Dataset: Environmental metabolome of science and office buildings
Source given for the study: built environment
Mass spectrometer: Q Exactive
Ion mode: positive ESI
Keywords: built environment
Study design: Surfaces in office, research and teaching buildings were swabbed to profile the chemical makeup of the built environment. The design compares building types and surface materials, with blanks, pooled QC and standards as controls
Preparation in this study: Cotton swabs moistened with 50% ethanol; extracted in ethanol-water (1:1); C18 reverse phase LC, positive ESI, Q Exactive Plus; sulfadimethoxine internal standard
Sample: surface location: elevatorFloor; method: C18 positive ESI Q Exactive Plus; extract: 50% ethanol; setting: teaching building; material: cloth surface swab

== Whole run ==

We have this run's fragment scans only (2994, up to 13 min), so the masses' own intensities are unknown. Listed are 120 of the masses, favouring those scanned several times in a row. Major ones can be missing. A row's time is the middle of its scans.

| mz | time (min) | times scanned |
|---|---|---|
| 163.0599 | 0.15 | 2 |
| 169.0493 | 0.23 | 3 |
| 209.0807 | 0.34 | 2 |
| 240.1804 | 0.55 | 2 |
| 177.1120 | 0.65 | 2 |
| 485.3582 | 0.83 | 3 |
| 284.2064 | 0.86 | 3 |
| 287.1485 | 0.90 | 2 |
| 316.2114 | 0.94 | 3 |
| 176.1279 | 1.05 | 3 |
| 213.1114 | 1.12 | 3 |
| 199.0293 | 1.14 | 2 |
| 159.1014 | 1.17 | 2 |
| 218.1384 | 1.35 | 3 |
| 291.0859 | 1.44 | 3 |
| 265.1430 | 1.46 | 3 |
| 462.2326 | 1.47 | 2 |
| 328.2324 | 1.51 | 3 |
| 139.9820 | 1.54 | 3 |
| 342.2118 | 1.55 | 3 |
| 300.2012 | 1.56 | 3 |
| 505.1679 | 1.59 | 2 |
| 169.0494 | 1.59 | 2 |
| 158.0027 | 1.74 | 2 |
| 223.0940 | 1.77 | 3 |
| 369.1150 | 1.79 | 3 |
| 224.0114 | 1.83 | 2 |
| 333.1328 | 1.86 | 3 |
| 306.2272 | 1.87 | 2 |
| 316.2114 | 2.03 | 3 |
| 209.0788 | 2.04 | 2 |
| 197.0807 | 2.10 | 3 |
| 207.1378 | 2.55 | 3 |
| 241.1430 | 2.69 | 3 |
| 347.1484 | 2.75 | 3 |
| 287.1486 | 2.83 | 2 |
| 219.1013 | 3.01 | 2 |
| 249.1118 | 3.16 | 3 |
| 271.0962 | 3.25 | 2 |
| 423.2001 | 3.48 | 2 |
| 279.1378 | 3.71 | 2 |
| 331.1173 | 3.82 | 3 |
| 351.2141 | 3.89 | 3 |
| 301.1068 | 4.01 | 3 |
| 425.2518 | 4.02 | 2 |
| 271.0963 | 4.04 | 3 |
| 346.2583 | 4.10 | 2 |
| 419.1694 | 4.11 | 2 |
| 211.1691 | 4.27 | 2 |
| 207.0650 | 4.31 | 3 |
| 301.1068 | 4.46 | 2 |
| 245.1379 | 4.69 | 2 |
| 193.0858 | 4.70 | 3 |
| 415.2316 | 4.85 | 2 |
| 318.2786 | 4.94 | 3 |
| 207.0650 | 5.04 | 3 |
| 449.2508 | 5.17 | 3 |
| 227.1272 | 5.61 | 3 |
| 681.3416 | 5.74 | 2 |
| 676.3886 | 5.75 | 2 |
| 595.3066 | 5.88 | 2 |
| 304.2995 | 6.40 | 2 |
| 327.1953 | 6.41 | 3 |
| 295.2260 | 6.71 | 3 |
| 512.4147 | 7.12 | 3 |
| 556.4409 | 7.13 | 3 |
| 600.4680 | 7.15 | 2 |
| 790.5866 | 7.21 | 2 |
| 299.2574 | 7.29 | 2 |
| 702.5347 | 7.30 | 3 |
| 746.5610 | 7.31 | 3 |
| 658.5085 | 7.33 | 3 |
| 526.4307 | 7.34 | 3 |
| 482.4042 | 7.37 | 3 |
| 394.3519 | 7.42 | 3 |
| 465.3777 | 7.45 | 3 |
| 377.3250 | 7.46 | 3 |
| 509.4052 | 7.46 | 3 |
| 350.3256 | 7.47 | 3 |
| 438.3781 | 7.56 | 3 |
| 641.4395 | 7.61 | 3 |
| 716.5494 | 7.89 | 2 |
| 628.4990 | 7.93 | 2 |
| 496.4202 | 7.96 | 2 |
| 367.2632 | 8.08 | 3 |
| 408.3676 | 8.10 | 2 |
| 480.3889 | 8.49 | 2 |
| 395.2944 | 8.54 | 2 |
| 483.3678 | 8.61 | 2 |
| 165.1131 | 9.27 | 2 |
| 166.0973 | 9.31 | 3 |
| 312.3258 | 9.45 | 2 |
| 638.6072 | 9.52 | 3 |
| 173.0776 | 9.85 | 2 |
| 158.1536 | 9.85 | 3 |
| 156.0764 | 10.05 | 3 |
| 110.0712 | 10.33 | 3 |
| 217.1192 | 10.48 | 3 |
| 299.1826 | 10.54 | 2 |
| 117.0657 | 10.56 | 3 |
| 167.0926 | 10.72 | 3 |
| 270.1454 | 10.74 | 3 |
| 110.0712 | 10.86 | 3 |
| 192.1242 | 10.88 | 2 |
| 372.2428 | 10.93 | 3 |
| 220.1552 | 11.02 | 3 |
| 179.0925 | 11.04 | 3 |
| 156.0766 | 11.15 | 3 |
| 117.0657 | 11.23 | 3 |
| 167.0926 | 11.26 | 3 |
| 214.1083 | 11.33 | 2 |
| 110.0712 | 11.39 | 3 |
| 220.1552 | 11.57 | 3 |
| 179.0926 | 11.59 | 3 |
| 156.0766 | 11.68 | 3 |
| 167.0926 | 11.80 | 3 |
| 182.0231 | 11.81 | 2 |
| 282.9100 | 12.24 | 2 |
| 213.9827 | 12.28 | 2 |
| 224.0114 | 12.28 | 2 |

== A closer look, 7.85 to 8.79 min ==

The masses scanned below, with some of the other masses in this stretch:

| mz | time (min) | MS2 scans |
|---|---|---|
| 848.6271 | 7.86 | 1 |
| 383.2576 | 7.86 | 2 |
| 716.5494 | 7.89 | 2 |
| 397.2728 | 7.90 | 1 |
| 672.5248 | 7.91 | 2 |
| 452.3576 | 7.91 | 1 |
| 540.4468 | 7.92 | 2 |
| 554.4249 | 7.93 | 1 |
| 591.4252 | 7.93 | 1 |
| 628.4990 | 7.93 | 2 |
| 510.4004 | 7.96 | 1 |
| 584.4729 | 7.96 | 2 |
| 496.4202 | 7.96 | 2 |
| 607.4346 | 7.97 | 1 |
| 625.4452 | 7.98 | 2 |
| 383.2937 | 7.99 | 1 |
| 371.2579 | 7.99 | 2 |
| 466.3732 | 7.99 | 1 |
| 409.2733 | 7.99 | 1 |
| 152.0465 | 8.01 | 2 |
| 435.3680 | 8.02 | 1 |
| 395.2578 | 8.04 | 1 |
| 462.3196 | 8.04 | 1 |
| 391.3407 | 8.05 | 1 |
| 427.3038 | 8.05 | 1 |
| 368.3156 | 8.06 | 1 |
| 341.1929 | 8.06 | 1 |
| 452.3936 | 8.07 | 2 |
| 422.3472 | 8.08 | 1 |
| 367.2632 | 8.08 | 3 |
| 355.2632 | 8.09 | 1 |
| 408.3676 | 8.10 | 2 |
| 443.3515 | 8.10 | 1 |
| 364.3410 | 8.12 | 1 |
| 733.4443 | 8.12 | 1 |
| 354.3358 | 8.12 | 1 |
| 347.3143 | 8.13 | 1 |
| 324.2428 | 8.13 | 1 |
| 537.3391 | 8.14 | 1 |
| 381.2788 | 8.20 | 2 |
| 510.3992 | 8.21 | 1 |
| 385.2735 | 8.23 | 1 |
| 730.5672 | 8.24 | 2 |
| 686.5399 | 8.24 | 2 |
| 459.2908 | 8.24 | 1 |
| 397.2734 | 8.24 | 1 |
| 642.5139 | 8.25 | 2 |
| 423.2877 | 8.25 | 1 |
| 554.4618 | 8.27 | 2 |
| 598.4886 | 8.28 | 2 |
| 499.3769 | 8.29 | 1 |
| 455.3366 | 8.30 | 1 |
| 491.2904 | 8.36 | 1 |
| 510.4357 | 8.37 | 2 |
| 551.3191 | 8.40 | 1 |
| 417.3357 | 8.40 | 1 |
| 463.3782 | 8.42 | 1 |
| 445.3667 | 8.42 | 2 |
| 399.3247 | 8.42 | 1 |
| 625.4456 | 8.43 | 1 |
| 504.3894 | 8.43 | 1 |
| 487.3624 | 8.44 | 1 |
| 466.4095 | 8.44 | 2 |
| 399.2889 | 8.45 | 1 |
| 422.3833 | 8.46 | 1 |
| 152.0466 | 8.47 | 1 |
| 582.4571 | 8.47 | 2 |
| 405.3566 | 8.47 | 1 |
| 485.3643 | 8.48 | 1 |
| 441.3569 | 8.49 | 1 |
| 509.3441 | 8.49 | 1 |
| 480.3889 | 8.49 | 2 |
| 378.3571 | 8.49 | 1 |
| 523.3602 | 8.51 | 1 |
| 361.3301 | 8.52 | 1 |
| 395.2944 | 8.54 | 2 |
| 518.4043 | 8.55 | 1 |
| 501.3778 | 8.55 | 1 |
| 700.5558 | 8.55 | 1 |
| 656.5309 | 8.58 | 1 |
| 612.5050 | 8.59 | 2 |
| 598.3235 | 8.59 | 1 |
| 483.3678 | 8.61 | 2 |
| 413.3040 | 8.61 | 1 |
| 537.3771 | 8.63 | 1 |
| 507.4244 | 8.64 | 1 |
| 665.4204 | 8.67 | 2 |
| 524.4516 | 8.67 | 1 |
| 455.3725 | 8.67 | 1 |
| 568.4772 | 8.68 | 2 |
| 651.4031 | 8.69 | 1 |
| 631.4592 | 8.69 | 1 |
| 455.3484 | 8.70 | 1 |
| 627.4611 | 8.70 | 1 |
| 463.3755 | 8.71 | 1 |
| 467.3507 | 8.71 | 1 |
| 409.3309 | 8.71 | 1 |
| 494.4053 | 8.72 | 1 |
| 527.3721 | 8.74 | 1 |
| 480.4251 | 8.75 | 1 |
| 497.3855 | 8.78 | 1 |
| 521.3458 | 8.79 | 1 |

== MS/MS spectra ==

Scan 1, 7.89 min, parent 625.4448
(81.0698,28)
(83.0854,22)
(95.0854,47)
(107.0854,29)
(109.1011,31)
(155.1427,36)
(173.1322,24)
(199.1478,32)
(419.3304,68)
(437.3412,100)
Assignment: Ion formula C39H61O6+; adduct and structure open. (p = 0.93).
Peak assignments: m/z 437.3412 C30H45O2+; m/z 419.3304 C30H43O+; m/z 199.1478 C15H19+; m/z 173.1322 C13H17+; m/z 155.1427 C10H19O+; m/z 109.1011 C8H13+; m/z 107.0854 C8H11+; m/z 95.0854 C7H11+; m/z 83.0854 C6H11+; m/z 81.0698 C6H9+

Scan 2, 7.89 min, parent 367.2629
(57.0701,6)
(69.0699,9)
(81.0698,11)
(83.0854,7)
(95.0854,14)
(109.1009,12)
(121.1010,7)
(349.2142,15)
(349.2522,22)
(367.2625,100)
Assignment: Losses from the precursor: H2O to 349.2522. By mass alone: 121.1010 C9H13+, 109.1009 C8H13+, 95.0854 C7H11+, 83.0854 C6H11+, 81.0698 C6H9+, 69.0699 C5H9+, 57.0701 C4H9+.

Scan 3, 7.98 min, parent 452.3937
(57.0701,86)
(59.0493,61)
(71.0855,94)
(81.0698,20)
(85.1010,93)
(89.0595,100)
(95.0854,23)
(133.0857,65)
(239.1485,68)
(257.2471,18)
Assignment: Tentatively CCCCCCCCCCCCCCOCCOCCOCCOCCOCCO or a related isomer (C24H50O6, [M+NH4]+). (p = 0.51). Likely class: Organooxygen compounds.
Peak assignments: m/z 239.1485 C10H23O6+; m/z 95.0854 C7H11+; m/z 85.1010 C6H13+; m/z 81.0698 C6H9+; m/z 71.0855 C5H11+; m/z 59.0493 C3H7O+; m/z 57.0701 C4H9+
Candidates for C24H50O6 [M+NH4]+, with the chance of each: CCCCCCCCCCCCCCOCCOCCOCCOCCOCCO: 0.35; none of these: 0.65

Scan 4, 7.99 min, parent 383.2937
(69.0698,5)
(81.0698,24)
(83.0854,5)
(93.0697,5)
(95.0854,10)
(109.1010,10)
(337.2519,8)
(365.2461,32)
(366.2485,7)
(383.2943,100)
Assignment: Ion formula C26H39O2+; adduct and structure open. (p = 0.99).
Peak assignments: m/z 383.2943 C26H39O2+ (precursor); m/z 337.2519 C24H33O+ (C2H6O lost); m/z 109.1010 C8H13+; m/z 95.0854 C7H11+; m/z 93.0697 C7H9+; m/z 83.0854 C6H11+; m/z 81.0698 C6H9+; m/z 69.0698 C5H9+

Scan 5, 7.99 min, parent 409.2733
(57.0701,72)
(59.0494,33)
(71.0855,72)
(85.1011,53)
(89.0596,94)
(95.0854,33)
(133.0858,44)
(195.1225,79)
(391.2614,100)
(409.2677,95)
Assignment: By mass alone: 133.0858 C6H13O3+, 95.0854 C7H11+, 89.0596 C4H9O2+, 85.1011 C6H13+, 71.0855 C5H11+, 59.0494 C3H7O+, 57.0701 C4H9+. Commonly read as 133.0858 (polyethylene glycol unit), 89.0596 (polyethylene glycol unit), though other structures fit.

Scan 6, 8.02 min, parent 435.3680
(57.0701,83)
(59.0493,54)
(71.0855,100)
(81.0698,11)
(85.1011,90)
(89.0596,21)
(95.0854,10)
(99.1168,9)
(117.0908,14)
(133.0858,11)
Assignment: Elutes with scan 3, and the two masses fit one molecule, C24H50O6, as [M+NH4]+ there and [M+H]+ here. So this ion is probably C24H51O6+.
Peak assignments: m/z 117.0908 C6H13O2+; m/z 99.1168 C7H15+; m/z 95.0854 C7H11+; m/z 85.1011 C6H13+; m/z 81.0698 C6H9+; m/z 71.0855 C5H11+; m/z 59.0493 C3H7O+; m/z 57.0701 C4H9+

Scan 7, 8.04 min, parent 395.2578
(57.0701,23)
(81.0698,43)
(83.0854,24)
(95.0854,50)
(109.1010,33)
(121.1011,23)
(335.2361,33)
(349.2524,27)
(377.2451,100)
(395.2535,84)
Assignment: Losses from the precursor: CH2O2 to 349.2524, C2H4O2 to 335.2361. By mass alone: 121.1011 C9H13+, 109.1010 C8H13+, 95.0854 C7H11+, 83.0854 C6H11+, 81.0698 C6H9+, 57.0701 C4H9+.

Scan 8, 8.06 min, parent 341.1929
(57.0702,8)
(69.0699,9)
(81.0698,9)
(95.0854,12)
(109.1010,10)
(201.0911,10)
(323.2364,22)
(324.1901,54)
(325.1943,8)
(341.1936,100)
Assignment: Ion formula probably C16H30NaO6+. (p = 0.69).
Peak assignments: m/z 341.1936 C16H30NaO6+ (precursor); m/z 109.1010 C8H13+; m/z 95.0854 C7H11+; m/z 81.0698 C6H9+; m/z 69.0699 C5H9+; m/z 57.0702 C4H9+

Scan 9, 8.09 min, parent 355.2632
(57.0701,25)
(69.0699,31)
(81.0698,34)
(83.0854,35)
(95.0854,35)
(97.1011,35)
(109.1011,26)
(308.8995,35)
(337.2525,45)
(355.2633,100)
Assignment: Ion formula C24H35O2+; adduct and structure open. (p = 0.92).
Peak assignments: m/z 355.2633 C24H35O2+ (precursor); m/z 337.2525 C24H33O+ (H2O lost); m/z 109.1011 C8H13+; m/z 97.1011 C7H13+; m/z 95.0854 C7H11+; m/z 83.0854 C6H11+; m/z 81.0698 C6H9+; m/z 69.0699 C5H9+; m/z 57.0701 C4H9+

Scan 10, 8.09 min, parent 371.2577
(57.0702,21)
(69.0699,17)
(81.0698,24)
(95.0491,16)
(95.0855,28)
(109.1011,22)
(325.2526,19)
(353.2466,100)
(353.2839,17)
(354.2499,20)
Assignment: Ion formula C24H35O3+; adduct and structure open. (p = 0.98).
Peak assignments: m/z 353.2466 C24H33O2+ (H2O lost); m/z 325.2526 C23H33O+ (CH2O2 lost); m/z 109.1011 C8H13+; m/z 95.0855 C7H11+; m/z 95.0491 C6H7O+; m/z 81.0698 C6H9+; m/z 69.0699 C5H9+; m/z 57.0702 C4H9+

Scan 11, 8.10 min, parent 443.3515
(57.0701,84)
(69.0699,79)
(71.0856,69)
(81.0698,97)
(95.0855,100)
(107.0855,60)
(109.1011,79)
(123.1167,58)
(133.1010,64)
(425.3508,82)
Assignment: Formula candidates: C29H47O3+, score 0.71. Under C29H47O3+: peaks explained: 133.1010 C10H13+, 123.1167 C9H15+, 109.1011 C8H13+, 107.0855 C8H11+, 95.0855 C7H11+, 81.0698 C6H9+, 71.0856 C5H11+, 69.0699 C5H9+, 57.0701 C4H9+. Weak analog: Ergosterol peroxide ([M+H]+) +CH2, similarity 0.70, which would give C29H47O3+.

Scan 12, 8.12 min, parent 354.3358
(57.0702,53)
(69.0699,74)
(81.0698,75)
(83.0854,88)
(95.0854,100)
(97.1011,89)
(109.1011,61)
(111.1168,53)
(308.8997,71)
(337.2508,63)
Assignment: Ion formula C22H44NO2+; adduct and structure open. (p = 1.00).
Peak assignments: m/z 111.1168 C8H15+; m/z 109.1011 C8H13+; m/z 97.1011 C7H13+; m/z 95.0854 C7H11+; m/z 83.0854 C6H11+; m/z 81.0698 C6H9+; m/z 69.0699 C5H9+; m/z 57.0702 C4H9+

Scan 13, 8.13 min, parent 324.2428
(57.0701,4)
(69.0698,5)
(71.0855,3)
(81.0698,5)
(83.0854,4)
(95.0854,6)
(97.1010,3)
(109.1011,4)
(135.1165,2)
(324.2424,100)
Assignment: By mass alone: 135.1165 C10H15+, 109.1011 C8H13+, 97.1010 C7H13+, 95.0854 C7H11+, 83.0854 C6H11+, 81.0698 C6H9+, 71.0855 C5H11+, 69.0698 C5H9+, 57.0701 C4H9+. Formula candidates: C21H30N3+, score 0.36.

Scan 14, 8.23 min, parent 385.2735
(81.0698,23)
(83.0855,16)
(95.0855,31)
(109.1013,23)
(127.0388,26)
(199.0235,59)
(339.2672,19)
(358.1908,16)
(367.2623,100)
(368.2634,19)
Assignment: Ion formula C25H37O3+; adduct and structure open. (p = 0.96).
Peak assignments: m/z 367.2623 C25H35O2+ (H2O lost); m/z 339.2672 C24H35O+ (CH2O2 lost); m/z 127.0388 C6H7O3+; m/z 109.1013 C8H13+; m/z 95.0855 C7H11+; m/z 83.0855 C6H11+; m/z 81.0698 C6H9+

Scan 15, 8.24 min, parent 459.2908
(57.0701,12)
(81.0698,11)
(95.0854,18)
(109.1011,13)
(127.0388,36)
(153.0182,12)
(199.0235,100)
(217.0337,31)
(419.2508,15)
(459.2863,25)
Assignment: By mass alone: 127.0388 C6H7O3+, 109.1011 C8H13+, 95.0854 C7H11+, 81.0698 C6H9+, 57.0701 C4H9+.

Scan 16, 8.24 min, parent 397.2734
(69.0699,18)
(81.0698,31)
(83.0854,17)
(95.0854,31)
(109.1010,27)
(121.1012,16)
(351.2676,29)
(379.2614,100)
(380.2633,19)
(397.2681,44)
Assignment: Ion formula C26H37O3+; adduct and structure open. (p = 0.98).
Peak assignments: m/z 379.2614 C26H35O2+ (H2O lost); m/z 351.2676 C25H35O+ (CH2O2 lost); m/z 121.1012 C9H13+; m/z 109.1010 C8H13+; m/z 95.0854 C7H11+; m/z 83.0854 C6H11+; m/z 81.0698 C6H9+; m/z 69.0699 C5H9+

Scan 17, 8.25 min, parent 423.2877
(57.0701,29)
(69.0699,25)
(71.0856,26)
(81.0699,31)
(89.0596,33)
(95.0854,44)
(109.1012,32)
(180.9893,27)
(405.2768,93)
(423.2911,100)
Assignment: Losses from the precursor: H2O to 405.2768. By mass alone: 109.1012 C8H13+, 95.0854 C7H11+, 89.0596 C4H9O2+, 81.0699 C6H9+, 71.0856 C5H11+, 69.0699 C5H9+, 57.0701 C4H9+. Commonly read as 89.0596 (polyethylene glycol unit), though other structures fit. Formula candidates: C21H44O6P+, score 0.32. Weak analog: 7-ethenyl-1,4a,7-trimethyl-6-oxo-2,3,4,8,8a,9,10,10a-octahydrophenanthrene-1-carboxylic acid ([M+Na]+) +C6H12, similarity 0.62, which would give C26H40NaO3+.

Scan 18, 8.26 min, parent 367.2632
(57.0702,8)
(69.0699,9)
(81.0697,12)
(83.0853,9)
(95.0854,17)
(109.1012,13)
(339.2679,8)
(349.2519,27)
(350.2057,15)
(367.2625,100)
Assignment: Ion formula C25H35O2+; adduct and structure open. Another ion of the same compound would help confirm this. (p = 0.91).
Peak assignments: m/z 367.2625 C25H35O2+ (precursor); m/z 349.2519 C25H33O+ (H2O lost); m/z 339.2679 C24H35O+ (CO lost); m/z 109.1012 C8H13+; m/z 95.0854 C7H11+; m/z 83.0853 C6H11+; m/z 81.0697 C6H9+; m/z 69.0699 C5H9+; m/z 57.0702 C4H9+

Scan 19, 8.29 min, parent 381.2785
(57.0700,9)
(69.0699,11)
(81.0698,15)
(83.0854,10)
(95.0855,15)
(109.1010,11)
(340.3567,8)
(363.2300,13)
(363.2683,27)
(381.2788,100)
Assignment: Ion formula probably C26H37O2+. (p = 0.77).
Peak assignments: m/z 381.2788 C26H37O2+ (precursor); m/z 363.2683 C26H35O+ (H2O lost); m/z 109.1010 C8H13+; m/z 95.0855 C7H11+; m/z 83.0854 C6H11+; m/z 81.0698 C6H9+; m/z 69.0699 C5H9+; m/z 57.0700 C4H9+

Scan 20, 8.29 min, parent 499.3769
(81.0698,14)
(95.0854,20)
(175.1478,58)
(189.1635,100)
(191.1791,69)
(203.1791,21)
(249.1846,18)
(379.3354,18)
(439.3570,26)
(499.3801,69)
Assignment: Ion formula C32H51O4+; adduct and structure open. (p = 1.00). Likely class: Prenol lipids.
Peak assignments: m/z 499.3801 C32H51O4+ (precursor); m/z 439.3570 C30H47O2+ (C2H4O2 lost); m/z 379.3354 C28H43+; m/z 249.1846 C16H25O2+; m/z 203.1791 C15H23+; m/z 191.1791 C14H23+; m/z 189.1635 C14H21+; m/z 175.1478 C13H19+; m/z 95.0854 C7H11+; m/z 81.0698 C6H9+

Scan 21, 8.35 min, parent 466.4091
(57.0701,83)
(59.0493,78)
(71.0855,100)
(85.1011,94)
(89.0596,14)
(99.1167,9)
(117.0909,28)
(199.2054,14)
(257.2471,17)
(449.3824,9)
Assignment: C25H56NO6+; most likely C25H52O6 as [M+NH4]+. No structure assigned. (p = 0.98). Likely class: Organooxygen compounds.
Peak assignments: m/z 449.3824 C25H53O6+ (NH3 lost); m/z 199.2054 C13H27O+; m/z 117.0909 C6H13O2+; m/z 99.1167 C7H15+; m/z 85.1011 C6H13+; m/z 71.0855 C5H11+; m/z 59.0493 C3H7O+; m/z 57.0701 C4H9+
Candidates for C25H52O6 [M+NH4]+, with the chance of each: CCCCCCCCCCOC(C)COC(C)COC(C)COC(C)COC(C)CO: 0.17; CCCCCCCCCCOCC(C)OCC(C)OCC(C)OCC(C)OCC(C)O (in silico): 0.16; none of these: 0.67

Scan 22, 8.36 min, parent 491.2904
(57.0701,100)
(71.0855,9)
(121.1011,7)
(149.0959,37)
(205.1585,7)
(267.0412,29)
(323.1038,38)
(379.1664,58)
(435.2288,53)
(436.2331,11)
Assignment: C28H44O5P+; most likely C28H43O5P as [M+H]+. No structure assigned. (p = 0.94).
Peak assignments: m/z 435.2288 C24H36O5P+ (C4H8 lost); m/z 379.1664 C20H28O5P+; m/z 323.1038 C16H20O5P+; m/z 267.0412 C12H12O5P+; m/z 205.1585 C14H21O+; m/z 149.0959 C10H13O+; m/z 121.1011 C9H13+; m/z 71.0855 C5H11+; m/z 57.0701 C4H9+

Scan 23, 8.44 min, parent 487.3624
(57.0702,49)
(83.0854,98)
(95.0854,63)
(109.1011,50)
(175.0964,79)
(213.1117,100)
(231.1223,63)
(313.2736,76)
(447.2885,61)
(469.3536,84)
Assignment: Ion formula probably C27H51O7+.
Peak assignments: m/z 313.2736 C19H37O3+; m/z 231.1223 C11H19O5+; m/z 213.1117 C11H17O4+; m/z 175.0964 C8H15O4+; m/z 109.1011 C8H13+; m/z 95.0854 C7H11+; m/z 83.0854 C6H11+; m/z 57.0702 C4H9+

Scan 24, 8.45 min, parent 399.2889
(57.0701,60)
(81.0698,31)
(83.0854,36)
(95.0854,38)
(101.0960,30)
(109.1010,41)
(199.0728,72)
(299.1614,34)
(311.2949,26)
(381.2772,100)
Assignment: By mass alone: 109.1010 C8H13+, 101.0960 C6H13O+, 95.0854 C7H11+, 83.0854 C6H11+, 81.0698 C6H9+, 57.0701 C4H9+.

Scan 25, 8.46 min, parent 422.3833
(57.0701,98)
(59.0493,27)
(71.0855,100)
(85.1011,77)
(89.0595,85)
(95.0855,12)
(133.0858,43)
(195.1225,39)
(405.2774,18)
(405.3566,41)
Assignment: Tentatively 2-[2-[2-(2-pentadecoxyethoxy)ethoxy]ethoxy]ethanol, CCCCCCCCCCCCCCCOCCOCCOCCOCCO or a related isomer (C23H48O5, [M+NH4]+). (p = 0.52). Likely class: Organooxygen compounds.
Peak assignments: m/z 405.3566 C23H49O5+ (NH3 lost); m/z 195.1225 C8H19O5+; m/z 95.0855 C7H11+; m/z 85.1011 C6H13+; m/z 71.0855 C5H11+; m/z 59.0493 C3H7O+; m/z 57.0701 C4H9+
Candidates for C23H48O5 [M+NH4]+, with the chance of each: 2-[2-[2-(2-pentadecoxyethoxy)ethoxy]ethoxy]ethanol, CCCCCCCCCCCCCCCOCCOCCOCCOCCO: 0.38; none of these: 0.62

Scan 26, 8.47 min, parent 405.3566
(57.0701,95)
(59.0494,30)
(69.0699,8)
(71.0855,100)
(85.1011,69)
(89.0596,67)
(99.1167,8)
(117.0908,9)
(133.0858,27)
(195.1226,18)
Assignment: Appears at about the same time as scan 25, and the two masses fit one molecule, C23H48O5, as [M+NH4]+ there and [M+H]+ here. That would make the ion C23H49O5+.
Peak assignments: m/z 195.1226 C8H19O5+; m/z 117.0908 C6H13O2+; m/z 99.1167 C7H15+; m/z 85.1011 C6H13+; m/z 71.0855 C5H11+; m/z 69.0699 C5H9+; m/z 59.0494 C3H7O+; m/z 57.0701 C4H9+

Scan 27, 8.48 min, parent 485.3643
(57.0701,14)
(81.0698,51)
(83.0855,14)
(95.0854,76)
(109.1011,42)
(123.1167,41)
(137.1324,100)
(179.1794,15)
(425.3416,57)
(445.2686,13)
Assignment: Ion formula C31H49O4+; adduct and structure open. (p = 1.00). Likely class: Prenol lipids.
Peak assignments: m/z 425.3416 C29H45O2+ (C2H4O2 lost); m/z 179.1794 C13H23+; m/z 137.1324 C10H17+; m/z 123.1167 C9H15+; m/z 109.1011 C8H13+; m/z 95.0854 C7H11+; m/z 83.0855 C6H11+; m/z 81.0698 C6H9+; m/z 57.0701 C4H9+

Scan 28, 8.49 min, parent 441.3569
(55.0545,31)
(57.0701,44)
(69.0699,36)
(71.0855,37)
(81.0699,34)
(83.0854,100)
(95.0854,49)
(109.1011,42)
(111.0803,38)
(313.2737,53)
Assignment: Ion formula probably C26H49O5+. Another ion of the same compound would help confirm this. (p = 0.67).
Peak assignments: m/z 313.2737 C19H37O3+; m/z 111.0803 C7H11O+; m/z 109.1011 C8H13+; m/z 95.0854 C7H11+; m/z 83.0854 C6H11+; m/z 81.0699 C6H9+; m/z 71.0855 C5H11+; m/z 69.0699 C5H9+; m/z 57.0701 C4H9+; m/z 55.0545 C4H7+

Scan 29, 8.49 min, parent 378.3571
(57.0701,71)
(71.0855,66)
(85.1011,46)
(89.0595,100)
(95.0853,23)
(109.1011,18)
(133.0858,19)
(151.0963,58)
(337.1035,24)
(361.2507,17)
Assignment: C21H48NO4+; most likely C21H44O4 as [M+NH4]+. No structure assigned. (p = 0.95). Likely class: Organooxygen compounds.
Peak assignments: m/z 151.0963 C6H15O4+; m/z 109.1011 C8H13+; m/z 95.0853 C7H11+; m/z 85.1011 C6H13+; m/z 71.0855 C5H11+; m/z 57.0701 C4H9+

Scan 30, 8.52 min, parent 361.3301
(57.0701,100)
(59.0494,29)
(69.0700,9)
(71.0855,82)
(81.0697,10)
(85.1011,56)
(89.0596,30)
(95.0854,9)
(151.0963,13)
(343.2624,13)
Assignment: Elutes with scan 29, and the two masses fit one molecule, C21H44O4, as [M+NH4]+ there and [M+H]+ here. That would make the ion C21H45O4+.
Peak assignments: m/z 95.0854 C7H11+; m/z 85.1011 C6H13+; m/z 81.0697 C6H9+; m/z 71.0855 C5H11+; m/z 69.0700 C5H9+; m/z 59.0494 C3H7O+; m/z 57.0701 C4H9+

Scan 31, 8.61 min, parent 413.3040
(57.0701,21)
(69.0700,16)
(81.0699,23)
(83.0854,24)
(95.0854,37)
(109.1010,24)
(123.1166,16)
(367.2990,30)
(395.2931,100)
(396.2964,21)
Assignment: Ion formula C27H41O3+; adduct and structure open. (p = 0.97).
Peak assignments: m/z 395.2931 C27H39O2+ (H2O lost); m/z 367.2990 C26H39O+ (CH2O2 lost); m/z 123.1166 C9H15+; m/z 109.1010 C8H13+; m/z 95.0854 C7H11+; m/z 83.0854 C6H11+; m/z 81.0699 C6H9+; m/z 69.0700 C5H9+; m/z 57.0701 C4H9+

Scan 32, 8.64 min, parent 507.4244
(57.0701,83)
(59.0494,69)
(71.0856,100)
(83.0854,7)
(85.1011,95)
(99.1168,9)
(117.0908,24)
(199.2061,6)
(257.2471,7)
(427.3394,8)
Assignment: C28H59O7+; most likely C28H58O7 as [M+H]+. No structure assigned. (p = 0.97). Likely class: Organooxygen compounds.
Peak assignments: m/z 257.2471 C16H33O2+; m/z 199.2061 C13H27O+; m/z 117.0908 C6H13O2+; m/z 99.1168 C7H15+; m/z 85.1011 C6H13+; m/z 83.0854 C6H11+; m/z 71.0856 C5H11+; m/z 59.0494 C3H7O+; m/z 57.0701 C4H9+
Candidates for C28H58O7 [M+H]+, with the chance of each: CCCCCCCCCCCCOCC(C)OCC(C)OCC(C)OCC(C)OCCOCCO: 0.16; CCCCCCCCCCOCC(C)OCC(C)OCC(C)OCC(C)OCC(C)OCC(C)O (in silico): 0.07; none of these: 0.77

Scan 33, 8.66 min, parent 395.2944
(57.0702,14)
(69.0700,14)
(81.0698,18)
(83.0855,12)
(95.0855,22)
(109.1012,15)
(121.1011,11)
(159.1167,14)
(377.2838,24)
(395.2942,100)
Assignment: Precursor ion composition C27H39O2+; no structure assigned.
Peak assignments: m/z 395.2942 C27H39O2+ (precursor); m/z 377.2838 C27H37O+ (H2O lost); m/z 159.1167 C12H15+; m/z 121.1011 C9H13+; m/z 109.1012 C8H13+; m/z 95.0855 C7H11+; m/z 83.0855 C6H11+; m/z 81.0698 C6H9+; m/z 69.0700 C5H9+; m/z 57.0702 C4H9+

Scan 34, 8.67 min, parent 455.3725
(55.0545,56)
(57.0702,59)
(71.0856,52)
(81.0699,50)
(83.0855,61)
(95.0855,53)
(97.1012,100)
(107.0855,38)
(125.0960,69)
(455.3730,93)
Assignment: Ion formula probably C27H51O5+. (p = 0.88). Likely class: Glycerolipids.
Peak assignments: m/z 455.3730 C27H51O5+ (precursor); m/z 125.0960 C8H13O+; m/z 107.0855 C8H11+; m/z 97.1012 C7H13+; m/z 95.0855 C7H11+; m/z 83.0855 C6H11+; m/z 81.0699 C6H9+; m/z 71.0856 C5H11+; m/z 57.0702 C4H9+; m/z 55.0545 C4H7+

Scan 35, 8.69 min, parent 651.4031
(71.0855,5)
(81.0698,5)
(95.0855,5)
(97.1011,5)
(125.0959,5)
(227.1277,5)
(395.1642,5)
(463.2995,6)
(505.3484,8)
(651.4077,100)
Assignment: By mass alone: 125.0959 C8H13O+, 97.1011 C7H13+, 95.0855 C7H11+, 81.0698 C6H9+, 71.0855 C5H11+.

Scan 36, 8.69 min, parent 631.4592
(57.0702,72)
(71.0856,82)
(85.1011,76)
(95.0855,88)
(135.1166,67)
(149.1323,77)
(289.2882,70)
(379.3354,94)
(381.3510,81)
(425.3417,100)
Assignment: C38H63O7+; most likely C38H62O7 as [M+H]+. No structure assigned. (p = 0.91).
Peak assignments: m/z 425.3417 C29H45O2+; m/z 381.3510 C28H45+; m/z 379.3354 C28H43+; m/z 289.2882 C21H37+; m/z 149.1323 C11H17+; m/z 135.1166 C10H15+; m/z 95.0855 C7H11+; m/z 85.1011 C6H13+; m/z 71.0856 C5H11+; m/z 57.0702 C4H9+

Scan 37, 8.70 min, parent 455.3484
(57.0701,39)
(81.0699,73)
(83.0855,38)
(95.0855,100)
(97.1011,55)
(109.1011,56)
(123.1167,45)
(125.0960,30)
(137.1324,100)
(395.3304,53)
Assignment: By mass alone: 137.1324 C10H17+, 125.0960 C8H13O+, 123.1167 C9H15+, 109.1011 C8H13+, 97.1011 C7H13+, 95.0855 C7H11+, 83.0855 C6H11+, 81.0699 C6H9+, 57.0701 C4H9+. Formula candidates: C25H47N2O5+, score 0.21.

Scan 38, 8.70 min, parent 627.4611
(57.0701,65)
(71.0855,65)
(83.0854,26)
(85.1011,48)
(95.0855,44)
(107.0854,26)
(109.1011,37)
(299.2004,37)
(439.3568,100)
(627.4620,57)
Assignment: Ion formula C39H63O6+; adduct and structure open. (p = 0.93). Likely class: Prenol lipids.
Peak assignments: m/z 627.4620 C39H63O6+ (precursor); m/z 439.3568 C30H47O2+; m/z 299.2004 C20H27O2+; m/z 109.1011 C8H13+; m/z 107.0854 C8H11+; m/z 95.0855 C7H11+; m/z 85.1011 C6H13+; m/z 83.0854 C6H11+; m/z 71.0855 C5H11+; m/z 57.0701 C4H9+

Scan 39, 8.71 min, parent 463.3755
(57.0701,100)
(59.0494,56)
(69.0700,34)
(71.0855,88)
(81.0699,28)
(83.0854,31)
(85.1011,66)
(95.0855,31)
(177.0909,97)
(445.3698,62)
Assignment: Ion formula probably C29H51O4+. The call may need more than this one scan. (p = 0.50).
Peak assignments: m/z 177.0909 C11H13O2+; m/z 95.0855 C7H11+; m/z 85.1011 C6H13+; m/z 83.0854 C6H11+; m/z 81.0699 C6H9+; m/z 71.0855 C5H11+; m/z 69.0700 C5H9+; m/z 59.0494 C3H7O+; m/z 57.0701 C4H9+
Candidates for C29H50O4 [M+H]+, with the chance of each: Cc1c(C)c2c(c(C)c1O)CCC(C)(CCCC(C)CCCC(C)(O)CCCC(C)(C)O)O2: 0.15; Cc1c(C)c2c(c(C)c1O)CCC(C)(CCCC(C)CC(O)CC(C)CCCC(C)(C)O)O2: 0.03; CC1=C(C)C(=O)C(CCC(C)(O)CCCC(C)CCCC(C)CCCC(C)CO)=C(C)C1=O: 0.03; none of these: 0.79

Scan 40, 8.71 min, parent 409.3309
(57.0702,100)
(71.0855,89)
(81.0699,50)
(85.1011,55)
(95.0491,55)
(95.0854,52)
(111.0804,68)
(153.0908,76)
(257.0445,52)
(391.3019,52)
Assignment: Ion formula probably C25H45O4+. Another ion of the same compound would help confirm this. (p = 0.58).
Peak assignments: m/z 153.0908 C9H13O2+; m/z 111.0804 C7H11O+; m/z 95.0854 C7H11+; m/z 95.0491 C6H7O+; m/z 85.1011 C6H13+; m/z 81.0699 C6H9+; m/z 71.0855 C5H11+; m/z 57.0702 C4H9+

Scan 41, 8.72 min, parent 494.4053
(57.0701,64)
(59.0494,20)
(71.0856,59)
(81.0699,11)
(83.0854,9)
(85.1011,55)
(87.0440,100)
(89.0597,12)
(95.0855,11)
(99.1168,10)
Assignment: C26H56NO7+; most likely C26H52O7 as [M+NH4]+. No structure assigned. (p = 0.87).
Peak assignments: m/z 99.1168 C7H15+; m/z 95.0855 C7H11+; m/z 87.0440 C4H7O2+; m/z 85.1011 C6H13+; m/z 83.0854 C6H11+; m/z 81.0699 C6H9+; m/z 71.0856 C5H11+; m/z 59.0494 C3H7O+; m/z 57.0701 C4H9+
Candidates for C26H52O7 [M+NH4]+, with the chance of each: CCCCCCCCCCCCCCCCOCCOCCOCCOCCOCC(=O)O: 0.15; none of these: 0.85

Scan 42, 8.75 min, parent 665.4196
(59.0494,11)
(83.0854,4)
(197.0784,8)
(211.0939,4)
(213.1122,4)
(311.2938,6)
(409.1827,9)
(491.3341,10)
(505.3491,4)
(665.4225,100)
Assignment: By mass alone: 83.0854 C6H11+, 59.0494 C3H7O+.

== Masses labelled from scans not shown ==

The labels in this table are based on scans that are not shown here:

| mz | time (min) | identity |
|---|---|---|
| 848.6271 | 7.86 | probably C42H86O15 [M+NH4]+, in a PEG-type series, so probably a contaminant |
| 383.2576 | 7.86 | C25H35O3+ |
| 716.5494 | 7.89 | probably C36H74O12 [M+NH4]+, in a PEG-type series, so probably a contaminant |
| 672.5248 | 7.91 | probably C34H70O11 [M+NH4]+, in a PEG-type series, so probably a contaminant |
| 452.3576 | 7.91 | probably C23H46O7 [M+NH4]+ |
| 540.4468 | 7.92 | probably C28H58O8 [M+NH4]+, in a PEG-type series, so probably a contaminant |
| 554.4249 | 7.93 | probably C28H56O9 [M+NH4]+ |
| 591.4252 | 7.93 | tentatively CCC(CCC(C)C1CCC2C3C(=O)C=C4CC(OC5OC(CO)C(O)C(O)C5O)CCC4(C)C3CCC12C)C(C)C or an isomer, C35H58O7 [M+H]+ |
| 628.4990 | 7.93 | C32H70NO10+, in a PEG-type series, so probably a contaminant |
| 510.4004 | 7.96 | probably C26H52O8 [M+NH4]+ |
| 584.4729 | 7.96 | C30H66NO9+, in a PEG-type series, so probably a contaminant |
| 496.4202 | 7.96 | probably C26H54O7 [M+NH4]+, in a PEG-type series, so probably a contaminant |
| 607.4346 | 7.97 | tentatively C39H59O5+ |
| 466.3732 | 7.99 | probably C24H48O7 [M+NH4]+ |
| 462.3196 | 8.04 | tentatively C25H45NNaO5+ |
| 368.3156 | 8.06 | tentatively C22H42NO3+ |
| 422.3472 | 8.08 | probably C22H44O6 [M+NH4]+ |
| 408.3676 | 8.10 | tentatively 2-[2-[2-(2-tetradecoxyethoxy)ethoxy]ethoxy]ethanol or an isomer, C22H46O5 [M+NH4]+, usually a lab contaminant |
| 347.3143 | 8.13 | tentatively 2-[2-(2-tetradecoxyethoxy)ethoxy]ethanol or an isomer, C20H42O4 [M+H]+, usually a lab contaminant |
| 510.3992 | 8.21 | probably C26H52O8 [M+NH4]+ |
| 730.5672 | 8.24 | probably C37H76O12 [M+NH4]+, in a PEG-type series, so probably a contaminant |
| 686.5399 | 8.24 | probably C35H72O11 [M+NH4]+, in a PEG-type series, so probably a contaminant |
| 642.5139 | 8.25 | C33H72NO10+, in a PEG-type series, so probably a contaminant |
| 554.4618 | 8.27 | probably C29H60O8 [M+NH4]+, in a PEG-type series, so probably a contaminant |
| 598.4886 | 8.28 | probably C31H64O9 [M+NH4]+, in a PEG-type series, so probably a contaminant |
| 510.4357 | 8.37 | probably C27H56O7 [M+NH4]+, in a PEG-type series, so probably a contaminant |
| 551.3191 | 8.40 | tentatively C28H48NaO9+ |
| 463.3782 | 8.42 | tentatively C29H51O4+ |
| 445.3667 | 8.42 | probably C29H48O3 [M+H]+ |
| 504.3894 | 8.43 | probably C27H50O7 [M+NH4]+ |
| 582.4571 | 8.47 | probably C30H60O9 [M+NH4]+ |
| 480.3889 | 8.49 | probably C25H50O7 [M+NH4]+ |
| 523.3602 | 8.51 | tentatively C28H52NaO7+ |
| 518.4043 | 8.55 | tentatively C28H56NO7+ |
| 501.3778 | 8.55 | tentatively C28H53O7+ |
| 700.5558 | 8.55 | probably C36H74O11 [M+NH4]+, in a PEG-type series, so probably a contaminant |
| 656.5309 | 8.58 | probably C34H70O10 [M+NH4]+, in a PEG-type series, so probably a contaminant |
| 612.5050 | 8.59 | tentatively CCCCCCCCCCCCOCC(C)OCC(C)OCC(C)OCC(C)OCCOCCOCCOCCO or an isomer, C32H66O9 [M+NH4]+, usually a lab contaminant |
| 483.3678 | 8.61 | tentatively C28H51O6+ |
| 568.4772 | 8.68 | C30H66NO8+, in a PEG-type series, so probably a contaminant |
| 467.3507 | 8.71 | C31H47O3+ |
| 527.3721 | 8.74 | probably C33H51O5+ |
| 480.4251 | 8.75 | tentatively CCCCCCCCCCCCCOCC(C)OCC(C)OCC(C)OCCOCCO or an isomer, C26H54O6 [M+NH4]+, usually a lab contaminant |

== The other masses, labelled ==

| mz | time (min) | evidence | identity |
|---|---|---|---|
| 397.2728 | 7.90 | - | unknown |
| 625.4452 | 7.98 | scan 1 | C39H61O6+ |
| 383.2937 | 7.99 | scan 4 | C26H39O2+ |
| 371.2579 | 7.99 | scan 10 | C24H35O3+ |
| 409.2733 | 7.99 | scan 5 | unknown |
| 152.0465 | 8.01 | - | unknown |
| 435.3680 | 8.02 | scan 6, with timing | probably [M+H]+ of the molecule that gives 452.3936 (tentatively CCCCCCCCCCCCCCOCCOCCOCCOCCOCCO or an isomer), usually a lab contaminant |
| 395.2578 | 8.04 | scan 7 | unknown |
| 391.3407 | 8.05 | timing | probably [M+H]+ of the molecule that gives 408.3676 (C22H46O5), usually a lab contaminant |
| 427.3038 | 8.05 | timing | probably [M+Na]+ of the molecule that gives 422.3472 (C22H44O6) |
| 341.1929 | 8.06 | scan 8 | tentatively C16H30NaO6+ |
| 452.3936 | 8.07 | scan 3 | tentatively CCCCCCCCCCCCCCOCCOCCOCCOCCOCCO or an isomer, C24H50O6 [M+NH4]+, usually a lab contaminant |
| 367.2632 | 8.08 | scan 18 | probably C25H35O2+ |
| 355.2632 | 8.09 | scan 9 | C24H35O2+ |
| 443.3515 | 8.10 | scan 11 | unknown |
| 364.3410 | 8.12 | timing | probably [M+NH4]+ of the molecule that gives 347.3143 (tentatively 2-[2-(2-tetradecoxyethoxy)ethoxy]ethanol or an isomer), usually a lab contaminant |
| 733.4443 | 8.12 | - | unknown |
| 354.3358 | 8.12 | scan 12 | C22H44NO2+ |
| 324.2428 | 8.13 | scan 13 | unknown |
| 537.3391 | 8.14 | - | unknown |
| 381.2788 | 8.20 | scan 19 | tentatively C26H37O2+ |
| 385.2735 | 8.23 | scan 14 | C25H37O3+ |
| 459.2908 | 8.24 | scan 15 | unknown |
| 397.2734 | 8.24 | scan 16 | C26H37O3+ |
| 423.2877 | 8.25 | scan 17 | unknown |
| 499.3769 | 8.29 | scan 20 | C32H51O4+ |
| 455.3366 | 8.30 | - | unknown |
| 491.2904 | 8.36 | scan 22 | probably C28H43O5P [M+H]+ |
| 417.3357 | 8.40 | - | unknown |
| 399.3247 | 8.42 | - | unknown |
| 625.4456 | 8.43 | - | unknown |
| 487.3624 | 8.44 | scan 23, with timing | probably [M+H]+ of the molecule that gives 504.3894 (C27H50O7) |
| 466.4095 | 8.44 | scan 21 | probably C25H52O6 [M+NH4]+, in a PEG-type series, so probably a contaminant |
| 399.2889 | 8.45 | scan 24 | unknown |
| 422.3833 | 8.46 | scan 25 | tentatively 2-[2-[2-(2-pentadecoxyethoxy)ethoxy]ethoxy]ethanol or an isomer, C23H48O5 [M+NH4]+, usually a lab contaminant |
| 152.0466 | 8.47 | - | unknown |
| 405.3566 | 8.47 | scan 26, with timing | probably [M+H]+ of the molecule that gives 422.3833 (C23H48O5), usually a lab contaminant |
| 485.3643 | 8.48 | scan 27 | C31H49O4+ |
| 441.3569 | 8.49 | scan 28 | tentatively C26H49O5+ |
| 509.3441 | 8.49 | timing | probably [M+Na]+ of the molecule that gives 504.3894 (C27H50O7) |
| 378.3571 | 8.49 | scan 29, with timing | probably [M+NH4]+ of the molecule that gives 361.3301 (C21H44O4) |
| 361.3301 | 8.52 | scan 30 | probably C21H44O4 [M+H]+ |
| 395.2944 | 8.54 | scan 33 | C27H39O2+ |
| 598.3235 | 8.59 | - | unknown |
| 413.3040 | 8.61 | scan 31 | C27H41O3+ |
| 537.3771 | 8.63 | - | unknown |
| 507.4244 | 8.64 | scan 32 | probably C28H58O7 [M+H]+ |
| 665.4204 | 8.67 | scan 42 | unknown |
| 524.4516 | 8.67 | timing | probably [M+NH4]+ of the molecule that gives 507.4244 (C28H58O7) |
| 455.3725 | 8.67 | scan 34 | tentatively C27H51O5+ |
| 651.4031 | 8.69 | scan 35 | unknown |
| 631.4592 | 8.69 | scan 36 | probably C38H62O7 [M+H]+ |
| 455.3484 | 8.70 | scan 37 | unknown |
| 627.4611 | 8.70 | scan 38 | C39H63O6+ |
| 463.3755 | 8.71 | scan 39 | tentatively C29H51O4+ |
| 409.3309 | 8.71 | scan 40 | tentatively C25H45O4+ |
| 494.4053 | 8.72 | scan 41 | probably C26H52O7 [M+NH4]+ |
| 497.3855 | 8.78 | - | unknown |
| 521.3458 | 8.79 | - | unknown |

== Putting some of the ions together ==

- At 8.07 min, 2 masses probably come from one molecule, tentatively CCCCCCCCCCCCCCOCCOCCOCCOCCOCCO or an isomer (C24H50O6), usually a lab contaminant: 452.3936 [M+NH4]+ and 435.3680 [M+H]+.
- At 8.08 min, 2 masses probably come from one molecule, C22H44O6: 422.3472 [M+NH4]+ and 427.3038 [M+Na]+.
- At 8.10 min, 2 masses probably come from one molecule, tentatively 2-[2-[2-(2-tetradecoxyethoxy)ethoxy]ethoxy]ethanol or an isomer (C22H46O5), usually a lab contaminant: 408.3676 [M+NH4]+ and 391.3407 [M+H]+.
- At 8.13 min, 2 masses probably come from one molecule, tentatively 2-[2-(2-tetradecoxyethoxy)ethoxy]ethanol or an isomer (C20H42O4), usually a lab contaminant: 347.3143 [M+H]+ and 364.3410 [M+NH4]+.
- At 8.43 min, 3 masses probably come from one molecule, C27H50O7: 504.3894 [M+NH4]+, 487.3624 [M+H]+ and 509.3441 [M+Na]+.
- At 8.46 min, 2 masses probably come from one molecule, tentatively 2-[2-[2-(2-pentadecoxyethoxy)ethoxy]ethoxy]ethanol or an isomer (C23H48O5), usually a lab contaminant: 422.3833 [M+NH4]+ and 405.3566 [M+H]+.
- At 8.52 min, 2 masses probably come from one molecule, C21H44O4: 361.3301 [M+H]+ and 378.3571 [M+NH4]+.
- At 8.64 min, 2 masses probably come from one molecule, C28H58O7: 507.4244 [M+H]+ and 524.4516 [M+NH4]+.